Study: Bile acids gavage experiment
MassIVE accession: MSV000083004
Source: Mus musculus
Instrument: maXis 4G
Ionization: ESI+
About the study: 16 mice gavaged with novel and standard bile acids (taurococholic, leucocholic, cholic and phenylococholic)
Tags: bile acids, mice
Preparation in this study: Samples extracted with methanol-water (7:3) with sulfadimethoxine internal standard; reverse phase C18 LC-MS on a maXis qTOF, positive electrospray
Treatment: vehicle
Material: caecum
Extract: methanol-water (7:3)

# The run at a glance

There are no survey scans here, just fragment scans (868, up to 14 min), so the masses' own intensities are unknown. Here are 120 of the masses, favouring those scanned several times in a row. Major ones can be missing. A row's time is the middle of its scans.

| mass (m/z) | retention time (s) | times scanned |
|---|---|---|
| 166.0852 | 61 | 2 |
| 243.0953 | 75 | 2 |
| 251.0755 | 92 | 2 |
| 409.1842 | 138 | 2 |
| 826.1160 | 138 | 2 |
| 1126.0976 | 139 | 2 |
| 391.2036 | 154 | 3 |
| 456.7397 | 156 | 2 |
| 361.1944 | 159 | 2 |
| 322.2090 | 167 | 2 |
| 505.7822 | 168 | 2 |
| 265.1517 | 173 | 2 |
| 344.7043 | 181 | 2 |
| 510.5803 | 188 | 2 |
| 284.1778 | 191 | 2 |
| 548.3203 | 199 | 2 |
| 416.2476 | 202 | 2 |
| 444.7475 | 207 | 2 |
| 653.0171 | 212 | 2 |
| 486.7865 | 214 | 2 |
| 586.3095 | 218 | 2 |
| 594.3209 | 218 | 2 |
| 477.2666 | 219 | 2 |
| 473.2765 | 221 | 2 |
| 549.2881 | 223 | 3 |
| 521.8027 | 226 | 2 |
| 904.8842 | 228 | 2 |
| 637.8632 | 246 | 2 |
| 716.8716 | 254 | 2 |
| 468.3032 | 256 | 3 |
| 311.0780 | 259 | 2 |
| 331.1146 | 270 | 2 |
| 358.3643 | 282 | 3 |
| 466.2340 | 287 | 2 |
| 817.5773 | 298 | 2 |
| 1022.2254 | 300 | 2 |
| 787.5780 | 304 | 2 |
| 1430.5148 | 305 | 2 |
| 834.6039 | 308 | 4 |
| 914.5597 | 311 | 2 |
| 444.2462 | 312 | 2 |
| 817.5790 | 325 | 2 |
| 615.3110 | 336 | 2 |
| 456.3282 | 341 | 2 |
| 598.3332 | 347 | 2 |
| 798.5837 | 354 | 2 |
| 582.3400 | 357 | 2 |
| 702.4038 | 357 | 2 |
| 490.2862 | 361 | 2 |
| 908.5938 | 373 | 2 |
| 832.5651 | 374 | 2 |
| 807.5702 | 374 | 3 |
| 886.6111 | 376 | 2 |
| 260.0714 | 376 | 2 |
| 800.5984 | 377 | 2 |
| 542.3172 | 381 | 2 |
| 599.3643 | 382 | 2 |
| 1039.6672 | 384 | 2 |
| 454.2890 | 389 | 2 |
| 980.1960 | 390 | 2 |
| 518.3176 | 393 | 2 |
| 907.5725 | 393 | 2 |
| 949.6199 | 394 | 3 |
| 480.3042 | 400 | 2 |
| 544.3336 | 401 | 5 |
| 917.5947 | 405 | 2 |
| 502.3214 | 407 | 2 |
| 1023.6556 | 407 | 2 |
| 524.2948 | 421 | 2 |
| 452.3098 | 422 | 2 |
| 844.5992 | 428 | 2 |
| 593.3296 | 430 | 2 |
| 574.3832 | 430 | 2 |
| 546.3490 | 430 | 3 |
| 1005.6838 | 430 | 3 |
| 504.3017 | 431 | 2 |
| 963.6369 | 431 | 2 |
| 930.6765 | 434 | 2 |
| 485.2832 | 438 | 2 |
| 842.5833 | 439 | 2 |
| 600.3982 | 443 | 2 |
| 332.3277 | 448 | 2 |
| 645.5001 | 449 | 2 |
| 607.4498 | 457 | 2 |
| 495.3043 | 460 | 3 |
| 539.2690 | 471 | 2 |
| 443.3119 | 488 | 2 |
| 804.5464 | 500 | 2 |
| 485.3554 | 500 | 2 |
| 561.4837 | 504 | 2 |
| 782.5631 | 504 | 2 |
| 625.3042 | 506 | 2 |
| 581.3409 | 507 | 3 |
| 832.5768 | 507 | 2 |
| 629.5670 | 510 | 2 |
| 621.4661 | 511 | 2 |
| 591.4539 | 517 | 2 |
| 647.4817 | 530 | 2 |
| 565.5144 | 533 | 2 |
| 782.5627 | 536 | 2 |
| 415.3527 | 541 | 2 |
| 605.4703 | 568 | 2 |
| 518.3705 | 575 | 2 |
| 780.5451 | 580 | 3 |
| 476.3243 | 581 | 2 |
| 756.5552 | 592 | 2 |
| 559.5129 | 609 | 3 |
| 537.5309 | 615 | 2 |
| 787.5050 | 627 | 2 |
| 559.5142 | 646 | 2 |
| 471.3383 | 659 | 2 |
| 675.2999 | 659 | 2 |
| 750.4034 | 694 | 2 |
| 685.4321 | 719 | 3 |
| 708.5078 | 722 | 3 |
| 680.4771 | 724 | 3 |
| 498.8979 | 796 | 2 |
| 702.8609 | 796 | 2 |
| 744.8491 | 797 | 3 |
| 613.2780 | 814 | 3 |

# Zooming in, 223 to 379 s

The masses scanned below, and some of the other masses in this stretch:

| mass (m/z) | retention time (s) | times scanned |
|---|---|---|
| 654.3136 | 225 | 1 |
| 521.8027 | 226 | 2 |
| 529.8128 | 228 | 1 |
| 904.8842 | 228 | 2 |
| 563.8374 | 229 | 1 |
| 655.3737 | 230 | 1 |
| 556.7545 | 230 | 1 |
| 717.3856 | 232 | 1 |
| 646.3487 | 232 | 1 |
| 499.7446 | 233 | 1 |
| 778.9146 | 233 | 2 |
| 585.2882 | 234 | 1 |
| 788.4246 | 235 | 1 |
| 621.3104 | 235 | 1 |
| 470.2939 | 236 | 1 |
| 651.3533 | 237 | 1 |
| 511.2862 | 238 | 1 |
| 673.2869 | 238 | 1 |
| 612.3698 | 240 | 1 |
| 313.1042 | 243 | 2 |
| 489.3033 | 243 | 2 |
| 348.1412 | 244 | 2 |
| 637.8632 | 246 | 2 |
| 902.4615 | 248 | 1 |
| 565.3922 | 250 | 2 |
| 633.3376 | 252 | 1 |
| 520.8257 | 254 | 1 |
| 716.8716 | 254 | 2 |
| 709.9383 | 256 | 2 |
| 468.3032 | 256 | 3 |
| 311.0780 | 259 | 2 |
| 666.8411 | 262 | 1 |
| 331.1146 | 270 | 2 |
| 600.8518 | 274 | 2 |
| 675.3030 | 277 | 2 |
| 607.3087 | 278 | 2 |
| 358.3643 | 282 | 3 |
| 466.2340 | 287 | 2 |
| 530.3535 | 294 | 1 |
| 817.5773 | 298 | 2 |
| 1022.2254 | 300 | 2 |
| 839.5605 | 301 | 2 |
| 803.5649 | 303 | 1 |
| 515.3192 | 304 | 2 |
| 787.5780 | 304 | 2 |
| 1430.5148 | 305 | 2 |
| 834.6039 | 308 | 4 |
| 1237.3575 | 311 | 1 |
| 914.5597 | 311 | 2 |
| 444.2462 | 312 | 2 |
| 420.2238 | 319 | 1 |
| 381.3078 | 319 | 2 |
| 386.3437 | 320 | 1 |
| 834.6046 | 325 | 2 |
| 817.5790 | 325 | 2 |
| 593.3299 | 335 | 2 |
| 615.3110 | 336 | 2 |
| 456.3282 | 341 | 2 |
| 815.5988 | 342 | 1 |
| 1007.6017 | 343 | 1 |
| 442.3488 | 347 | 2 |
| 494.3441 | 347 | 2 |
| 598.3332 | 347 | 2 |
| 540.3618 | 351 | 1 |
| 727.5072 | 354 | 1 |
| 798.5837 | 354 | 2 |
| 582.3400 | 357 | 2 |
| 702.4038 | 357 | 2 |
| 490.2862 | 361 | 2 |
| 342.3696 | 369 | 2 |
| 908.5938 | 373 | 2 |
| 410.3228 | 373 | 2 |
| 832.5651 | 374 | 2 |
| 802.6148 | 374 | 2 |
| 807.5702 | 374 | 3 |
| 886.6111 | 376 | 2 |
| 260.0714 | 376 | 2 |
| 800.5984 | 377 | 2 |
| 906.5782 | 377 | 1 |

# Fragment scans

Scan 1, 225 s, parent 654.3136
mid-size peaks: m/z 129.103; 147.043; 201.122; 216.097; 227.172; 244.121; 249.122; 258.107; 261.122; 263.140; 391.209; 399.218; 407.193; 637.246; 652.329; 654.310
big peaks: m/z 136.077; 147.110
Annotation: Low-mass fragments fit 136.077 C8H10NO+, 129.103 C6H13N2O+. Commonly read as 136.077 (tyrosine immonium), though other structures fit.

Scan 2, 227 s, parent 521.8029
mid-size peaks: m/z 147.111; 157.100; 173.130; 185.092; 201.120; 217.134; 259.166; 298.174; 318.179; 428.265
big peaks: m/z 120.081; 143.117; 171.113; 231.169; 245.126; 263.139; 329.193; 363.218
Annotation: Low-mass fragments fit 171.113 C8H15N2O2+, 120.081 C8H10N+. Commonly read as 120.081 (phenylalanine immonium), though other structures fit.

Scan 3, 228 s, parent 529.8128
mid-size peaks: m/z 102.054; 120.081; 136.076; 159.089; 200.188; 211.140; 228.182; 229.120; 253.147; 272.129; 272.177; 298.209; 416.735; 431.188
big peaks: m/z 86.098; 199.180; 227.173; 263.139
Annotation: Low-mass fragments fit 120.081 C8H10N+, 102.054 C4H8NO2+.

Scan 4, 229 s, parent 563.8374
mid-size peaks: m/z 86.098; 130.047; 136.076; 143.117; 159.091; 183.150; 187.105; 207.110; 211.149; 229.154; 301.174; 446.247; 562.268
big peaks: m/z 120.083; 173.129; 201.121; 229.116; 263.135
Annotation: Low-mass fragments fit 173.129 C8H17N2O2+, 136.076 C8H10NO+. Commonly read as 136.076 (tyrosine immonium), though other structures fit.

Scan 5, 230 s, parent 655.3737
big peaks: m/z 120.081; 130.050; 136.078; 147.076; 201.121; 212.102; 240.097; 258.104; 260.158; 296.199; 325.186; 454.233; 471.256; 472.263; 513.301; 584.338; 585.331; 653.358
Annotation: Low-mass fragments fit 147.076 C5H11N2O3+, 130.050 C5H8NO3+, 120.081 C8H10N+. Commonly read as 120.081 (phenylalanine immonium), though other structures fit.

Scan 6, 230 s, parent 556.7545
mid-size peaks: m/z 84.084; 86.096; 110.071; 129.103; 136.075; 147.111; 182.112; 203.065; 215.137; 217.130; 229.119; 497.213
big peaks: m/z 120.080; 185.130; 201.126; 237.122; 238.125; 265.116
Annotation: Low-mass fragments fit 129.103 C6H13N2O+, 110.071 C5H8N3+, 86.096 C5H12N+. Commonly read as 86.096 (leucine or isoleucine immonium), though other structures fit.

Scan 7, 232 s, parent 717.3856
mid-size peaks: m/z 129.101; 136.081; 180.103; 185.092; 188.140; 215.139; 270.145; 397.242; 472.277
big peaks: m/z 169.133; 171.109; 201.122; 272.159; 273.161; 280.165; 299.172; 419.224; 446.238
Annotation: No confident match or formula.

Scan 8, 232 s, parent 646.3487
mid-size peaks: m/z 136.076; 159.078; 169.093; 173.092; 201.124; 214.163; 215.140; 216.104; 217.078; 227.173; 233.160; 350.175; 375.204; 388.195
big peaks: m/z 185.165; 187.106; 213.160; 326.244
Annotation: Low-mass fragments fit 173.092 C7H13N2O3+, 136.076 C8H10NO+.

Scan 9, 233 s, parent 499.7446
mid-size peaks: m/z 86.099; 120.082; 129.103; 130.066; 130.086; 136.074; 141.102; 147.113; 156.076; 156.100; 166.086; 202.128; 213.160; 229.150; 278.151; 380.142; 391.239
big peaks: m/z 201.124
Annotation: Low-mass fragments fit 156.076 C6H10N3O2+, 147.113 C6H15N2O2+, 129.103 C6H13N2O+.

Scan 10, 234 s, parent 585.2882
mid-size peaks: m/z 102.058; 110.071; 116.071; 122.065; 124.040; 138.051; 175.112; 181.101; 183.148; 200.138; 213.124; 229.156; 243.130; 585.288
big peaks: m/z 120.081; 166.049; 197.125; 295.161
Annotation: Low-mass fragments fit 124.040 C6H6NO2+, 120.081 C8H10N+, 116.071 C5H10NO2+, 110.071 C5H8N3+. Commonly read as 120.081 (phenylalanine immonium), 110.071 (histidine immonium), though other structures fit.

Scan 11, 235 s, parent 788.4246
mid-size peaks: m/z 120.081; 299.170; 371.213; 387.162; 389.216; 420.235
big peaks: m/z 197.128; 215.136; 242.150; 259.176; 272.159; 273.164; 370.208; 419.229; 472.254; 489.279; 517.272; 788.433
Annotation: Tentative composition C37H58N9O10+.
Assigned peaks: 120.081 C8H10N+; 242.150 C11H20N3O3+; 259.176 C11H23N4O3+; 299.170 C12H27O8+; 788.433 C37H58N9O10+ precursor

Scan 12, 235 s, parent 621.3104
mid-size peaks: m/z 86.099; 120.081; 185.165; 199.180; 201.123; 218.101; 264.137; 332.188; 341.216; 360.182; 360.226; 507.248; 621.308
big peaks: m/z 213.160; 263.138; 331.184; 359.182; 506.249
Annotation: Ion C30H45N4O10+, likely [M+H]+ of C30H44N4O10; structure open. A better scan would help confirm this.
Assigned peaks: 120.081 C8H10N+; 185.165 C10H21N2O+; 199.180 C11H23N2O+; 201.123 C9H17N2O3+; 213.160 C11H21N2O2+; 331.184 C10H27N4O8+; 341.216 C15H33O8+; 359.182 C16H27N2O7+; 506.249 C25H36N3O8+ loss of C5H9NO2; 621.308 C30H45N4O10+ precursor

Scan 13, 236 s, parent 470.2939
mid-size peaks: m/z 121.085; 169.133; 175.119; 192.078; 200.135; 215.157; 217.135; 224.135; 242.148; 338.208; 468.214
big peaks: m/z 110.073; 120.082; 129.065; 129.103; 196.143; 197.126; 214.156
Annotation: Not annotated.

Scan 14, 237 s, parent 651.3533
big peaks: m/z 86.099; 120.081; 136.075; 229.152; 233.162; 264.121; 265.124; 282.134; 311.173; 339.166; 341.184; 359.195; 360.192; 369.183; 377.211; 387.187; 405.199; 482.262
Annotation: Ion C32H51N4O10+, likely [M+H]+ of C32H50N4O10; structure open.
Assigned peaks: 120.081 C8H10N+; 136.075 C6H8N4+•; 282.134 C14H20NO5+; 359.195 C17H29NO7+•; 360.192 C19H26N3O4+; 369.183 C21H25N2O4+; 387.187 C16H27N4O7+; 405.199 C16H29N4O8+; 482.262 C24H38N2O8+•

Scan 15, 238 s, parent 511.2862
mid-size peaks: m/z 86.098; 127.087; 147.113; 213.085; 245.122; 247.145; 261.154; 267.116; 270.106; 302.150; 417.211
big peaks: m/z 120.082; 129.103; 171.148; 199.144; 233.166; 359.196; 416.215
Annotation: Ion C26H40N4NaO5+, likely [M+Na]+ of C26H40N4O5; structure open. Class: Polypeptides. Another ion of the same compound would help confirm this.
Assigned peaks: 120.082 C8H10N+; 127.087 C6H11N2O+; 147.113 C6H15N2O2+; 171.148 C9H19N2O+; 199.144 C10H19N2O2+; 213.085 C7H14N2NaO4+; 233.166 C14H21N2O+; 245.122 C7H18N4NaO4+; 261.154 C8H22N4NaO4+; 270.106 C9H17N3NaO5+; 416.215 C20H31N3NaO5+ loss of C6H9N; 417.211 C19H30N4NaO5+ loss of C7H10

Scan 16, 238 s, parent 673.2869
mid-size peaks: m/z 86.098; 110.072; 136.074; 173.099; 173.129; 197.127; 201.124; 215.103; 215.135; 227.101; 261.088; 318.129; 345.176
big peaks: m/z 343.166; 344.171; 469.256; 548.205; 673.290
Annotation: No annotation.

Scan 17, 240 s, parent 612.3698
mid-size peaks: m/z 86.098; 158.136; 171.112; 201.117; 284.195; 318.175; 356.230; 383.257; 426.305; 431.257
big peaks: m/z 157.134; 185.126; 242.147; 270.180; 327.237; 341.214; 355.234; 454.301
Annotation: Unassigned.

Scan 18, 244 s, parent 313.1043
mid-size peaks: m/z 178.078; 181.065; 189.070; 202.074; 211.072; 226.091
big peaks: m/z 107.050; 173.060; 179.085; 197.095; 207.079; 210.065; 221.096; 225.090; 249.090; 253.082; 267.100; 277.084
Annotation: Composition C18H17O5+; not identified further. A better scan would help confirm this.

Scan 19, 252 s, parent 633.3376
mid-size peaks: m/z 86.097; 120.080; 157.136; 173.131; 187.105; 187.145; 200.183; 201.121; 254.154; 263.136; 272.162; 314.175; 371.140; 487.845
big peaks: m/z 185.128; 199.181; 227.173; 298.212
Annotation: Low-mass fragments fit 86.097 C5H12N+.

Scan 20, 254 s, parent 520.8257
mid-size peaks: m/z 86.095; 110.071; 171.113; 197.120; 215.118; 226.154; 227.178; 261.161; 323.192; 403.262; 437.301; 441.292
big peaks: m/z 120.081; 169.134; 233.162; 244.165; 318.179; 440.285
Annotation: Low-mass fragments fit 169.134 C9H17N2O+, 120.081 C8H10N+. Commonly read as 120.081 (phenylalanine immonium), though other structures fit.

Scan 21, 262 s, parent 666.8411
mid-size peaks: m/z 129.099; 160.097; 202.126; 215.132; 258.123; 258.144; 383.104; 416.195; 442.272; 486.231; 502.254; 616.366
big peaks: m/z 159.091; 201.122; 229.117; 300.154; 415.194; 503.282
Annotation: Low-mass fragments fit 159.091 C10H11N2+. Commonly read as 159.091 (tryptophan immonium), though other structures fit.

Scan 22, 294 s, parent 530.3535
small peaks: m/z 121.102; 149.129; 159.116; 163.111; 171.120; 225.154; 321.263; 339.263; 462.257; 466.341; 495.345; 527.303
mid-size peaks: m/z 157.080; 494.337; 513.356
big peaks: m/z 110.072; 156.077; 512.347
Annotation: [M+H]+ of C30H47N3O5; probably His-DCA, CC(CCC(=O)NC(Cc1cnc[nH]1)C(=O)O)C1CCC2C3CCC4CC(O)CCC4(C)C3CC(O)C12C or a near isomer. Class: Steroids and steroid derivatives.
Assigned peaks: 110.072 C5H8N3+; 156.077 C6H10N3O2+; 163.111 C11H15O+; 321.263 C17H37O5+; 494.337 C30H44N3O3+ loss of 2 H2O; 512.347 C30H46N3O4+ loss of H2O

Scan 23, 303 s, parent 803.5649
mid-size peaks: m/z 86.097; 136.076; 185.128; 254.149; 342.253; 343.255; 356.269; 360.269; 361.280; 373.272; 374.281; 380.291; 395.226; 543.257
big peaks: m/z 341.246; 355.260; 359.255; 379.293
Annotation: Low-mass fragments fit 136.076 C8H10NO+, 86.097 C5H12N+.

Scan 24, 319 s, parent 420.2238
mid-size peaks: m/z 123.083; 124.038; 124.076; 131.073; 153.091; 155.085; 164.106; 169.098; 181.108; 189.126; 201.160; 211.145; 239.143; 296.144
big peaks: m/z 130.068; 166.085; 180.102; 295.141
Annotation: Low-mass fragments fit 155.085 C12H11+, 124.076 C7H10NO+.

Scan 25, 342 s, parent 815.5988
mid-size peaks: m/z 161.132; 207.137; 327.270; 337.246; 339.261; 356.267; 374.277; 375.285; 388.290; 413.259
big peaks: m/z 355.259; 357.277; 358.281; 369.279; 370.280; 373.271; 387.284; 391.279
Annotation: Low-mass fragments fit 161.132 C12H17+.

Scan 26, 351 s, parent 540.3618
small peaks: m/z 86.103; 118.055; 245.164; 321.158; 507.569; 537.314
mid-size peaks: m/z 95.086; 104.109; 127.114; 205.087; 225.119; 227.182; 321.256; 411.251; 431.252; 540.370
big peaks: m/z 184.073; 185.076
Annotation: Tentative composition C26H55NO8P+. Class: Glycerophospholipids.
Assigned peaks: 95.086 C7H11+; 184.073 C5H15NO4P+; 321.256 C17H38O3P+; 411.251 C19H40O7P+ loss of C7H15NO; 540.370 C26H55NO8P+ precursor

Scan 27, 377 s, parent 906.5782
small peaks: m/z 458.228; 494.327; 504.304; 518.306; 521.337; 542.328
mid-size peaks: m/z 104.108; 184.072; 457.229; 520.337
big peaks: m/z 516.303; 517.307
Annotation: Tentative composition C50H85NO11P+.
Assigned peaks: 104.108 C5H14NO+; 516.303 C30H45O5P+•; 520.337 C26H51NO7P+

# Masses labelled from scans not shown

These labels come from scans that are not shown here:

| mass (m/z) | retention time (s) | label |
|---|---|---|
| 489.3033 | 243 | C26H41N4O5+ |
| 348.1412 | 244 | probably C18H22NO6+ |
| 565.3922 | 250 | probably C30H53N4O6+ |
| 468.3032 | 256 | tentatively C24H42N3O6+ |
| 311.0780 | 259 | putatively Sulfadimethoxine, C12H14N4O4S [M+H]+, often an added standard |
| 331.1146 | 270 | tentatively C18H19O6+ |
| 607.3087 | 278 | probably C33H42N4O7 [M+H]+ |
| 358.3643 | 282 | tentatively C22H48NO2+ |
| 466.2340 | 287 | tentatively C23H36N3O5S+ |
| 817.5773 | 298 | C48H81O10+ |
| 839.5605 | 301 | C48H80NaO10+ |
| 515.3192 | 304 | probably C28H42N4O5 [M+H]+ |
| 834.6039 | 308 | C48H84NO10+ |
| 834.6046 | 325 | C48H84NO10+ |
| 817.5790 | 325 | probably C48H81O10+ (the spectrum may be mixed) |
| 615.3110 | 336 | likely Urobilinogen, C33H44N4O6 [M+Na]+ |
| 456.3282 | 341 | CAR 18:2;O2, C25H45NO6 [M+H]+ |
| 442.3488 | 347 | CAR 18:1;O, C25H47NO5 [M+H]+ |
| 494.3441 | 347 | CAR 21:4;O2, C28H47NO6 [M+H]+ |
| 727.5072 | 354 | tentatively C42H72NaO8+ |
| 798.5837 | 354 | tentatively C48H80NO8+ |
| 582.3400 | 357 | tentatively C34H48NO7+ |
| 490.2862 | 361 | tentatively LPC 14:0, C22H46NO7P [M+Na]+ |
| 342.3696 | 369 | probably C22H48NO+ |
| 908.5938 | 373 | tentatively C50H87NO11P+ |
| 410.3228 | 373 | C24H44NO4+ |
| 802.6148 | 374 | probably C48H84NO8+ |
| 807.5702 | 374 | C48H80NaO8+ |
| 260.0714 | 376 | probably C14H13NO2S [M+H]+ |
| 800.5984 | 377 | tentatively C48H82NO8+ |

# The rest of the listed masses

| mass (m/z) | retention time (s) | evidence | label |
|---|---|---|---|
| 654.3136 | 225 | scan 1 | unlabelled |
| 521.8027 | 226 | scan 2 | unlabelled |
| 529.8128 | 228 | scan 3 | unlabelled |
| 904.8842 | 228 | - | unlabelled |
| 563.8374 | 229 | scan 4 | unlabelled |
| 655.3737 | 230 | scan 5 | unlabelled |
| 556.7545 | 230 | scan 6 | unlabelled |
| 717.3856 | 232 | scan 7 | unlabelled |
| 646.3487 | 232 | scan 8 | unlabelled |
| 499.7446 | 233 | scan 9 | unlabelled |
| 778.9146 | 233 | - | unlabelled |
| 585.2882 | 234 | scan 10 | unlabelled |
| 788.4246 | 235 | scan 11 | tentatively C37H58N9O10+ |
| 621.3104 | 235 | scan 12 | probably C30H44N4O10 [M+H]+ |
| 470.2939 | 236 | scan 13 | unlabelled |
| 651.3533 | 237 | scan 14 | probably C32H50N4O10 [M+H]+ |
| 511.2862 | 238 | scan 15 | probably C26H40N4O5 [M+Na]+ |
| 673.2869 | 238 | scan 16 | unlabelled |
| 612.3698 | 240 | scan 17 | unlabelled |
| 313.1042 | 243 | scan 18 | probably C18H17O5+ |
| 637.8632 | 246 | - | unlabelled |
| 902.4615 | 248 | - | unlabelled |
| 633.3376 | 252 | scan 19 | unlabelled |
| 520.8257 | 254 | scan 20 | unlabelled |
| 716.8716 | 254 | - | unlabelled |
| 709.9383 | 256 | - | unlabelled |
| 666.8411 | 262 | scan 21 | unlabelled |
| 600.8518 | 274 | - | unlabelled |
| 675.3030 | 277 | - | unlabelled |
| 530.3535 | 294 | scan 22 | likely His-DCA or an isomer, C30H47N3O5 [M+H]+ |
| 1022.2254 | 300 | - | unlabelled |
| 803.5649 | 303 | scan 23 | unlabelled |
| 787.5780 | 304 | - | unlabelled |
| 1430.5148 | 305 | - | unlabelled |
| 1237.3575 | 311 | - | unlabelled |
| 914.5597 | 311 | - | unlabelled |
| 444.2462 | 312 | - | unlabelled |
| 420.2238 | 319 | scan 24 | unlabelled |
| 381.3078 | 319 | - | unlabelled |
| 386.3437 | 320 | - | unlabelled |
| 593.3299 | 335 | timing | probably [M+H]+ of the molecule that gives 615.3110 (likely Urobilinogen) |
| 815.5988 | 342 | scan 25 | unlabelled |
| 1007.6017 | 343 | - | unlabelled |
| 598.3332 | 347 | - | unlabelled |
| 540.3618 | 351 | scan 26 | tentatively C26H55NO8P+ |
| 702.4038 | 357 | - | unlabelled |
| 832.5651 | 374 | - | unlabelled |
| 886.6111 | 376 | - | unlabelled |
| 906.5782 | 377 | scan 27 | tentatively C50H85NO11P+ |

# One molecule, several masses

- At 336 s, 2 masses probably come from one molecule, likely Urobilinogen (C33H44N4O6): 615.3110 [M+Na]+ and 593.3299 [M+H]+.